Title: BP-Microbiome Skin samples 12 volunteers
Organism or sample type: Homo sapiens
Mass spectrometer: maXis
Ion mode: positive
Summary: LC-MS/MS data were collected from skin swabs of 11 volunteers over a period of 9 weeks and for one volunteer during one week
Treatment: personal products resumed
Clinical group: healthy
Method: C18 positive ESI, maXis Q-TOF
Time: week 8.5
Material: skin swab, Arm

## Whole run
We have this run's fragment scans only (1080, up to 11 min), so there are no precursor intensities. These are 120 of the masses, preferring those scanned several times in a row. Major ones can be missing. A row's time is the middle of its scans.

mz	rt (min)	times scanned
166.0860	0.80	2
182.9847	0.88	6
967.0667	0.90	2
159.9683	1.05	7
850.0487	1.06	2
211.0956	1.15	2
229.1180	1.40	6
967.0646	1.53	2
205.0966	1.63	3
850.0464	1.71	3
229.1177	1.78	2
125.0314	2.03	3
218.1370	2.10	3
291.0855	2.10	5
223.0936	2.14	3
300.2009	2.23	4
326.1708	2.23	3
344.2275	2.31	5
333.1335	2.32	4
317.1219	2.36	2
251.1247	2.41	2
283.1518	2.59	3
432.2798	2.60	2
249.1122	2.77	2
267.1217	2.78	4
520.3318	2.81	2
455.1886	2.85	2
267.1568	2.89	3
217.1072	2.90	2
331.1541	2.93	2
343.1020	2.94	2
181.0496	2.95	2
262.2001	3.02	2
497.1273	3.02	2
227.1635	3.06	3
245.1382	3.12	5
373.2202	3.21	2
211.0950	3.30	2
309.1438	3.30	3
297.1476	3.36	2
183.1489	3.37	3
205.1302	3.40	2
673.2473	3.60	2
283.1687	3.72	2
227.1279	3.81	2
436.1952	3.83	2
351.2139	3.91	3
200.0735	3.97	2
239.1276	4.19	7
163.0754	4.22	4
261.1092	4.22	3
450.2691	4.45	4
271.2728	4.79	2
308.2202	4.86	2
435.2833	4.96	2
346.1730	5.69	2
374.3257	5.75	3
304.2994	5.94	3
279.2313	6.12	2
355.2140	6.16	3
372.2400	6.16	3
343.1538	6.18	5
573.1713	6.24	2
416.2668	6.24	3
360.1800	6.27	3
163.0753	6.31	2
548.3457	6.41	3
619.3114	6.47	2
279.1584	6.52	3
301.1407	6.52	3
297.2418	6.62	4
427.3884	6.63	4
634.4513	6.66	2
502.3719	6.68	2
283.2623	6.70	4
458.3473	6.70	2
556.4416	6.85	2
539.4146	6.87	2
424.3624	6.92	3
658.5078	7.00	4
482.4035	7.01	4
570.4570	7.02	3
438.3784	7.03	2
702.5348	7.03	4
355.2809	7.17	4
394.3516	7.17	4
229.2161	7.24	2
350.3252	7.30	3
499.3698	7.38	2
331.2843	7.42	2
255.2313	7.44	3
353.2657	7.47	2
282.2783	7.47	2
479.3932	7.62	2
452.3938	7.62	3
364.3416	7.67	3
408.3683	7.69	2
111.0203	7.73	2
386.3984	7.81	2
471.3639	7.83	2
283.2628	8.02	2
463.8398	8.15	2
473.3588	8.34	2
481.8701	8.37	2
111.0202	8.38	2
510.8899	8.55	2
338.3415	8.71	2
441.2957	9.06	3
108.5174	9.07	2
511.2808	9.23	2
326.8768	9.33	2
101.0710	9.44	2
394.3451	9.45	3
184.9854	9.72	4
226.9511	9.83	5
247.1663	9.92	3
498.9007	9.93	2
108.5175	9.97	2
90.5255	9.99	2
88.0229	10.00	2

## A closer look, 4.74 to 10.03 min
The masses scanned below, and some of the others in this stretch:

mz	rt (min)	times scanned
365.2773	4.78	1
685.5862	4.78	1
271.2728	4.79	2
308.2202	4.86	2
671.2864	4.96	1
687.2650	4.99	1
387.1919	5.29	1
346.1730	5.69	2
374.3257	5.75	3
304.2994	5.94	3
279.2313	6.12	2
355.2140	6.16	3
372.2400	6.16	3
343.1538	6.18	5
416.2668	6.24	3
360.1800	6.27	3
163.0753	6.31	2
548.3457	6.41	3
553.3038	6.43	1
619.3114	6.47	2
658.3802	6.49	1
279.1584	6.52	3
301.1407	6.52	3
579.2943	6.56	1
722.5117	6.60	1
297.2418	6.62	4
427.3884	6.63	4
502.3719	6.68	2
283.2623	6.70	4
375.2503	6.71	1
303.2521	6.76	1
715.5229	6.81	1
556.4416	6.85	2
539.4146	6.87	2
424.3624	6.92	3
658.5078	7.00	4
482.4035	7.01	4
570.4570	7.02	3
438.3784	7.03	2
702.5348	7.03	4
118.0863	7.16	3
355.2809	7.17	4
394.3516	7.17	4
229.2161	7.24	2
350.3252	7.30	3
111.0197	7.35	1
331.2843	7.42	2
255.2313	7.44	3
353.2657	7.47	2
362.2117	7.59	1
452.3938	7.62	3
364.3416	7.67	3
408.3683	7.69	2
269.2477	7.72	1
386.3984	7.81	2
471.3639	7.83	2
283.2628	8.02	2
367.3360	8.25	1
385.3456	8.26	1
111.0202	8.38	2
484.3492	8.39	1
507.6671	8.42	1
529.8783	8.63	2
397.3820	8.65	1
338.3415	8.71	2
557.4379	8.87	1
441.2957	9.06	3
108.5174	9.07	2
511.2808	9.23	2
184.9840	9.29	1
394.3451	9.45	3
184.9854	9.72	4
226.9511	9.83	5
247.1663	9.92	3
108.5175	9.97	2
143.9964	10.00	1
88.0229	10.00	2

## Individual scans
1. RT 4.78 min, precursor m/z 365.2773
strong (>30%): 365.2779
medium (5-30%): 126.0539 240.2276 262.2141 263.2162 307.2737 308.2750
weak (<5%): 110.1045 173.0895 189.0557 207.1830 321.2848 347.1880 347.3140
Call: Lauramidopropyl betaine, CCCCCCCCCCCC(=O)NCCC[N+](C)(C)CC(=O)[O-] or a close isomer (C19H38N2O3, [M+Na]+).

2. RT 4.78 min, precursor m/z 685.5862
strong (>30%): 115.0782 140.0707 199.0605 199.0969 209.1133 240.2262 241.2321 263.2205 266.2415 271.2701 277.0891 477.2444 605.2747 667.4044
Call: Appears at about the same time as scan 1, and together they fit one molecule, C19H38N2O3, as [M+Na]+ there and [2M+H]+ here. That would make the ion C38H77N4O6+.

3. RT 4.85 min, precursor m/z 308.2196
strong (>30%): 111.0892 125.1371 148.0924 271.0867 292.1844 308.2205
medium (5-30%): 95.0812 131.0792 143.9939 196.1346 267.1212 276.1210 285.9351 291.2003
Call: Ion formula probably C18H30NO3+. A better scan would help confirm this. Some main peaks are unassigned, so the spectrum may be mixed.

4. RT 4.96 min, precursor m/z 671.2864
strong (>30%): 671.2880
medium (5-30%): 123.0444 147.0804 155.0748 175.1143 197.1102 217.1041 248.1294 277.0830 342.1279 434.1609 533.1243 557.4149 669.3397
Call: The ion is C30H48NaO15+. Another ion of the same compound would help confirm this.

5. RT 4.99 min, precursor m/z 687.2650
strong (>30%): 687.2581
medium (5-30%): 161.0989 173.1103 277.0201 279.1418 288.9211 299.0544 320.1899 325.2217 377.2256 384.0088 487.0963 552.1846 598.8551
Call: Ion formula probably C30H48KO15+. Another ion of the same compound would help confirm this.
Peaks:
  277.0201 = C9H9O10+
  279.1418 = C12H23O7+
  325.2217 = C15H33O7+
  687.2581 = C30H48KO15+ precursor

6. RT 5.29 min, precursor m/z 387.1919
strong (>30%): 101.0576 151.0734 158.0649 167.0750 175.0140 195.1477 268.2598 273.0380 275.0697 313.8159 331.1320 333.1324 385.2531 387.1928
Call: Ion formula probably C21H27N2O5+. A better scan would help confirm this. Some main peaks are unassigned, so the spectrum may be mixed.

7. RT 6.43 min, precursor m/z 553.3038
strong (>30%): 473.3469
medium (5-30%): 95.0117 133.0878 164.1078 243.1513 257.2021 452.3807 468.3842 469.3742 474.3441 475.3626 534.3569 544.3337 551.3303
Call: Ion formula probably C24H50NaO10S+. Another ion of the same compound would help confirm this. Some main peaks are unassigned, so the spectrum may be mixed.

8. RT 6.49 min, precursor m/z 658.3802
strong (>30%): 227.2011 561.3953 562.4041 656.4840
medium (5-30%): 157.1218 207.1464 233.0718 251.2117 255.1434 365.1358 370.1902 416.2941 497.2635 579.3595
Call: Ion formula probably C28H61NNaO12S+. Another ion of the same compound would help confirm this.
Peaks:
  157.1218 = C9H17O2+
  227.2011 = C14H27O2+
  255.1434 = C10H23O7+
  370.1902 = C15H32NO7S+
  416.2941 = C20H43NNaO6+
  561.3953 = C28H58NaO9+

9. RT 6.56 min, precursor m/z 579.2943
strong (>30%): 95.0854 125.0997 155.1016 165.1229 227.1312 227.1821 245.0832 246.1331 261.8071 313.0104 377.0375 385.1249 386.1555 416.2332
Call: The ion is C32H44NaO8+. Another ion of the same compound would help confirm this. Some main peaks are unassigned, so the spectrum may be mixed.

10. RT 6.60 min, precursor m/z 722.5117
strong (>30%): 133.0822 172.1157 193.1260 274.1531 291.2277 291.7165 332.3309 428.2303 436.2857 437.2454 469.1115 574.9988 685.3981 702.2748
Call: Ion formula probably C37H72NO12+. A better scan would help confirm this. Some main peaks are unassigned, so the spectrum may be mixed.

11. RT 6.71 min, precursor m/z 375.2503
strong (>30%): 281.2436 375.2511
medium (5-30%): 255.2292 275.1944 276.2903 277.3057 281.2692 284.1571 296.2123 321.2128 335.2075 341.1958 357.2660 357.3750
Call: The ion is C21H36NaO4+. Another ion of the same compound would help confirm this.

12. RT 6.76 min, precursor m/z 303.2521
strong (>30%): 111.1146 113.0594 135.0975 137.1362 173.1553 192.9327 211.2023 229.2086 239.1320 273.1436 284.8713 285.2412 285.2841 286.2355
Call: Probably MG 14:0, C17H34O4, as [M+H]+. Some main peaks are unassigned, so the spectrum may be mixed.

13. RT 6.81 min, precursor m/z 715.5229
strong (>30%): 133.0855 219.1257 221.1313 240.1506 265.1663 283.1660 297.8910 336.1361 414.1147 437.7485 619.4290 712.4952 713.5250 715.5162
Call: Ion formula probably C36H75O13+. A better scan would help confirm this. Some main peaks are unassigned, so the spectrum may be mixed.

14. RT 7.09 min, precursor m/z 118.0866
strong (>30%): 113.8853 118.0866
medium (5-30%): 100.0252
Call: Ion formula probably C5H12NO2+. A better scan would help confirm this.

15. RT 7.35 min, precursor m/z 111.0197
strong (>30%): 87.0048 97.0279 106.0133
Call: Ion formula probably C2H8O3P+. A better scan would help confirm this. Some main peaks are unassigned, so the spectrum may be mixed.

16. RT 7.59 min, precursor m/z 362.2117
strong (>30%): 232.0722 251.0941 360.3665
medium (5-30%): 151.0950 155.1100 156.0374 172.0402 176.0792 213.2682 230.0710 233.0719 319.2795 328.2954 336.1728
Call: Ion formula probably C24H28NO2+. Some main peaks are unassigned, so the spectrum may be mixed.

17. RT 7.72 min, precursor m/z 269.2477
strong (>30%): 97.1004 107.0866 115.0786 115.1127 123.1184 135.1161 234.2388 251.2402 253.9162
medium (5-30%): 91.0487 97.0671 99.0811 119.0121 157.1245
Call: C17H33O2+; most likely C17H32O2 as [M+H]+. No structure assigned. Some main peaks are unassigned, so the spectrum may be mixed.

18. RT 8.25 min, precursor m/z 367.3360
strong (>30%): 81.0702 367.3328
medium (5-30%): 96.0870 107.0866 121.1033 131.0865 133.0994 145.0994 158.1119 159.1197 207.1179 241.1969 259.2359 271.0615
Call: Ion formula probably C27H43+. Some main peaks are unassigned, so the spectrum may be mixed.

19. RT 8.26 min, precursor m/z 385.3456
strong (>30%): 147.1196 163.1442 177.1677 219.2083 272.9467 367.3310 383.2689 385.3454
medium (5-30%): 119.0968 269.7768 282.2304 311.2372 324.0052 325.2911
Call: Ion formula probably C27H45O+. Some main peaks are unassigned, so the spectrum may be mixed.

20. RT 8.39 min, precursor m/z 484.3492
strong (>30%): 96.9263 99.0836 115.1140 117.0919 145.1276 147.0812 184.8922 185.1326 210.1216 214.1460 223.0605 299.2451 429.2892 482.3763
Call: Ion formula probably C23H50NO9+. A better scan would help confirm this. Some main peaks are unassigned, so the spectrum may be mixed.

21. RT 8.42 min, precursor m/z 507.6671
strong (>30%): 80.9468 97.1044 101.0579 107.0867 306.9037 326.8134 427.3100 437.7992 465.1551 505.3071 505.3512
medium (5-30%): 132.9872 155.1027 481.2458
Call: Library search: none. Formula: undetermined. Small ions: 107.0867 C8H11+.

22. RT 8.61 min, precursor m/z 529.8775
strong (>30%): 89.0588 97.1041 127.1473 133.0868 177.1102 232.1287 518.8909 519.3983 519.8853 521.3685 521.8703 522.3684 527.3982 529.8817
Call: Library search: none. Formula: undetermined. Small ions: 127.1473 C9H19+, 89.0588 C4H9O2+.

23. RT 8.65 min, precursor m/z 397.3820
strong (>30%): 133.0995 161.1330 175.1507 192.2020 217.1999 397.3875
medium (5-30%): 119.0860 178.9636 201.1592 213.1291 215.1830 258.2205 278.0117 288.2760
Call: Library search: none. Formula: undetermined. Small ions: 161.1330 C12H17+, 119.0860 C9H11+.

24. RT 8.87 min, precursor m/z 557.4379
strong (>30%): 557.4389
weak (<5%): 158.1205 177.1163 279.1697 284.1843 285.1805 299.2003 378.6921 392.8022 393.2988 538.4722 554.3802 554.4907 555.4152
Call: Ion formula probably C30H62NaO7+. Another ion of the same compound would help confirm this.

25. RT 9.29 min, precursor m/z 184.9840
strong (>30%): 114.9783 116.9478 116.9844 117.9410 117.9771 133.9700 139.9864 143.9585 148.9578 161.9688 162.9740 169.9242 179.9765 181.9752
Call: Likely inorganic or metal-containing ion. A better scan would help confirm this.

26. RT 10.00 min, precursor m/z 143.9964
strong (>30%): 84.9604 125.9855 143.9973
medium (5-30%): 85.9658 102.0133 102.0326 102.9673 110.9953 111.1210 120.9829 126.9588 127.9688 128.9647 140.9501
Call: Likely inorganic or metal-containing ion. A better scan would help confirm this.

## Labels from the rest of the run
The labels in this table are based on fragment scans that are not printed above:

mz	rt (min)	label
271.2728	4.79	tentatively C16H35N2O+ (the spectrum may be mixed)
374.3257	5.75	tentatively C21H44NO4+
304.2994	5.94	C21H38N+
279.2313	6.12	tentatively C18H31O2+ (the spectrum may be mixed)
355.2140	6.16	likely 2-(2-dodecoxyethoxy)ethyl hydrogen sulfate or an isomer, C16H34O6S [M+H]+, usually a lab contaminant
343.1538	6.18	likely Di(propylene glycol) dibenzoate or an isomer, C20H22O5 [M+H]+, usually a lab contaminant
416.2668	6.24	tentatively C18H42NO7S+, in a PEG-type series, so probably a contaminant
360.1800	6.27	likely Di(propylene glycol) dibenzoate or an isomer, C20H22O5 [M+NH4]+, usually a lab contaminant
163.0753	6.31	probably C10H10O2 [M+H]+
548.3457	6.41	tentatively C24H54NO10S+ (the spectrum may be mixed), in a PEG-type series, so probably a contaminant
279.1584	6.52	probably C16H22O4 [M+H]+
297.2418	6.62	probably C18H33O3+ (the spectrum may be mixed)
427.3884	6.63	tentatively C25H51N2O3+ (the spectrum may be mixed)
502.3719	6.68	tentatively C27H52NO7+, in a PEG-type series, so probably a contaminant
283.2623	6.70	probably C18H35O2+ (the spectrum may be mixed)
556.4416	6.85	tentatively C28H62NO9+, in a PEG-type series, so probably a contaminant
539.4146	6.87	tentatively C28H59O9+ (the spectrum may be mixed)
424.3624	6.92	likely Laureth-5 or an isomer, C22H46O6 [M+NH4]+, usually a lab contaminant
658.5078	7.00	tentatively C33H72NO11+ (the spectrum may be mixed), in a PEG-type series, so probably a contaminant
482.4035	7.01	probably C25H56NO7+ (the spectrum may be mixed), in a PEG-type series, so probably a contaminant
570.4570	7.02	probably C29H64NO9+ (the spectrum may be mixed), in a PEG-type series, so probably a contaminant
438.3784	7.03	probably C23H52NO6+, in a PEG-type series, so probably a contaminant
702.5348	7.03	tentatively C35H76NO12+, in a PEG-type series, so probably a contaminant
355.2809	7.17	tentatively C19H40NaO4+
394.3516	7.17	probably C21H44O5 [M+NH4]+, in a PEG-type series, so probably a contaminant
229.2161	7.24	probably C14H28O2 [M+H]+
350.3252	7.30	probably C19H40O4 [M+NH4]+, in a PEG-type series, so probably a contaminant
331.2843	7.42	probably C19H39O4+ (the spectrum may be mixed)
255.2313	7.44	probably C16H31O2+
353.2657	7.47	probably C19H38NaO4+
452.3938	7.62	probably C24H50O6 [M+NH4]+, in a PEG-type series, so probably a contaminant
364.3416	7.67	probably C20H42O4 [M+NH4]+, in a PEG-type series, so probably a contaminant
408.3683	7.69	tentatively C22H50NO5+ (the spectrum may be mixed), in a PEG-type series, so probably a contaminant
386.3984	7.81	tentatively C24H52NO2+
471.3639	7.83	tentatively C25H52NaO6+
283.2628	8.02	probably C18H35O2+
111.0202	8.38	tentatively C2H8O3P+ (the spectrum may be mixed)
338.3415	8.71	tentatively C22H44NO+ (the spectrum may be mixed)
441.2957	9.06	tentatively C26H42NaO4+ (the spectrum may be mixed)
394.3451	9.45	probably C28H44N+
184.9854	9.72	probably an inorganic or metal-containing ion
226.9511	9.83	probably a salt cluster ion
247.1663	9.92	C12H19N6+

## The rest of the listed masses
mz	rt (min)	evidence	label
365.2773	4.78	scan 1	likely Lauramidopropyl betaine or an isomer, C19H38N2O3 [M+Na]+, usually a lab contaminant
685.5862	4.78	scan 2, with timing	probably [2M+H]+ of the molecule that gives 365.2773 (likely Lauramidopropyl betaine or an isomer), usually a lab contaminant
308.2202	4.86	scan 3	tentatively C18H30NO3+ (the spectrum may be mixed)
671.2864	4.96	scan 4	probably C30H48NaO15+
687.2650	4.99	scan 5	tentatively C30H48KO15+
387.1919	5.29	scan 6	tentatively C21H27N2O5+ (the spectrum may be mixed)
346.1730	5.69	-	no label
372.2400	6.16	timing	probably [M+NH4]+ of the molecule that gives 355.2140 (likely 2-(2-dodecoxyethoxy)ethyl hydrogen sulfate or an isomer), usually a lab contaminant
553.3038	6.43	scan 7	tentatively C24H50NaO10S+ (the spectrum may be mixed)
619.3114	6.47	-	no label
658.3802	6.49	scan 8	tentatively C28H61NNaO12S+
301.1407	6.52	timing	probably [M+Na]+ of the molecule that gives 279.1584 (C16H22O4)
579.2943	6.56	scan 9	probably C32H44NaO8+ (the spectrum may be mixed)
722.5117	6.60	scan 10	tentatively C37H72NO12+ (the spectrum may be mixed)
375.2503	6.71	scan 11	probably C21H36NaO4+
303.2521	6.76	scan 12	likely MG 14:0, C17H34O4 [M+H]+ (the spectrum may be mixed)
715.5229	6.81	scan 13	tentatively C36H75O13+ (the spectrum may be mixed)
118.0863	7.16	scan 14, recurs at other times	tentatively C5H12NO2+ (perhaps background, or a peak's tail)
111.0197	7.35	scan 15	tentatively C2H8O3P+ (the spectrum may be mixed)
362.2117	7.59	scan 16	tentatively C24H28NO2+ (the spectrum may be mixed)
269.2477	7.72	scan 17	probably C17H32O2 [M+H]+ (the spectrum may be mixed)
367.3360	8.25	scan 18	tentatively C27H43+ (the spectrum may be mixed)
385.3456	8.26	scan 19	tentatively C27H45O+ (the spectrum may be mixed)
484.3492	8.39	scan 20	tentatively C23H50NO9+ (the spectrum may be mixed)
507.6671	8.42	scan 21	no label
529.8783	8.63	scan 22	no label
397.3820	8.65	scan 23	no label
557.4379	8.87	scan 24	tentatively C30H62NaO7+
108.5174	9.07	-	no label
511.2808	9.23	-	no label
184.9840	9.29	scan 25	probably an inorganic or metal-containing ion
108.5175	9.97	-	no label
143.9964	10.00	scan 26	probably an inorganic or metal-containing ion
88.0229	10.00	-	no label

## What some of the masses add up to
- At 4.78 min, 2 masses probably come from one molecule, likely Lauramidopropyl betaine or an isomer (C19H38N2O3), usually a lab contaminant: 365.2773 [M+Na]+ and 685.5862 [2M+H]+.
- At 6.16 min, 2 masses probably come from one molecule, likely 2-(2-dodecoxyethoxy)ethyl hydrogen sulfate or an isomer (C16H34O6S), usually a lab contaminant: 355.2140 [M+H]+ and 372.2400 [M+NH4]+.
- At 6.52 min, 2 masses probably come from one molecule, C16H22O4: 279.1584 [M+H]+ and 301.1407 [M+Na]+.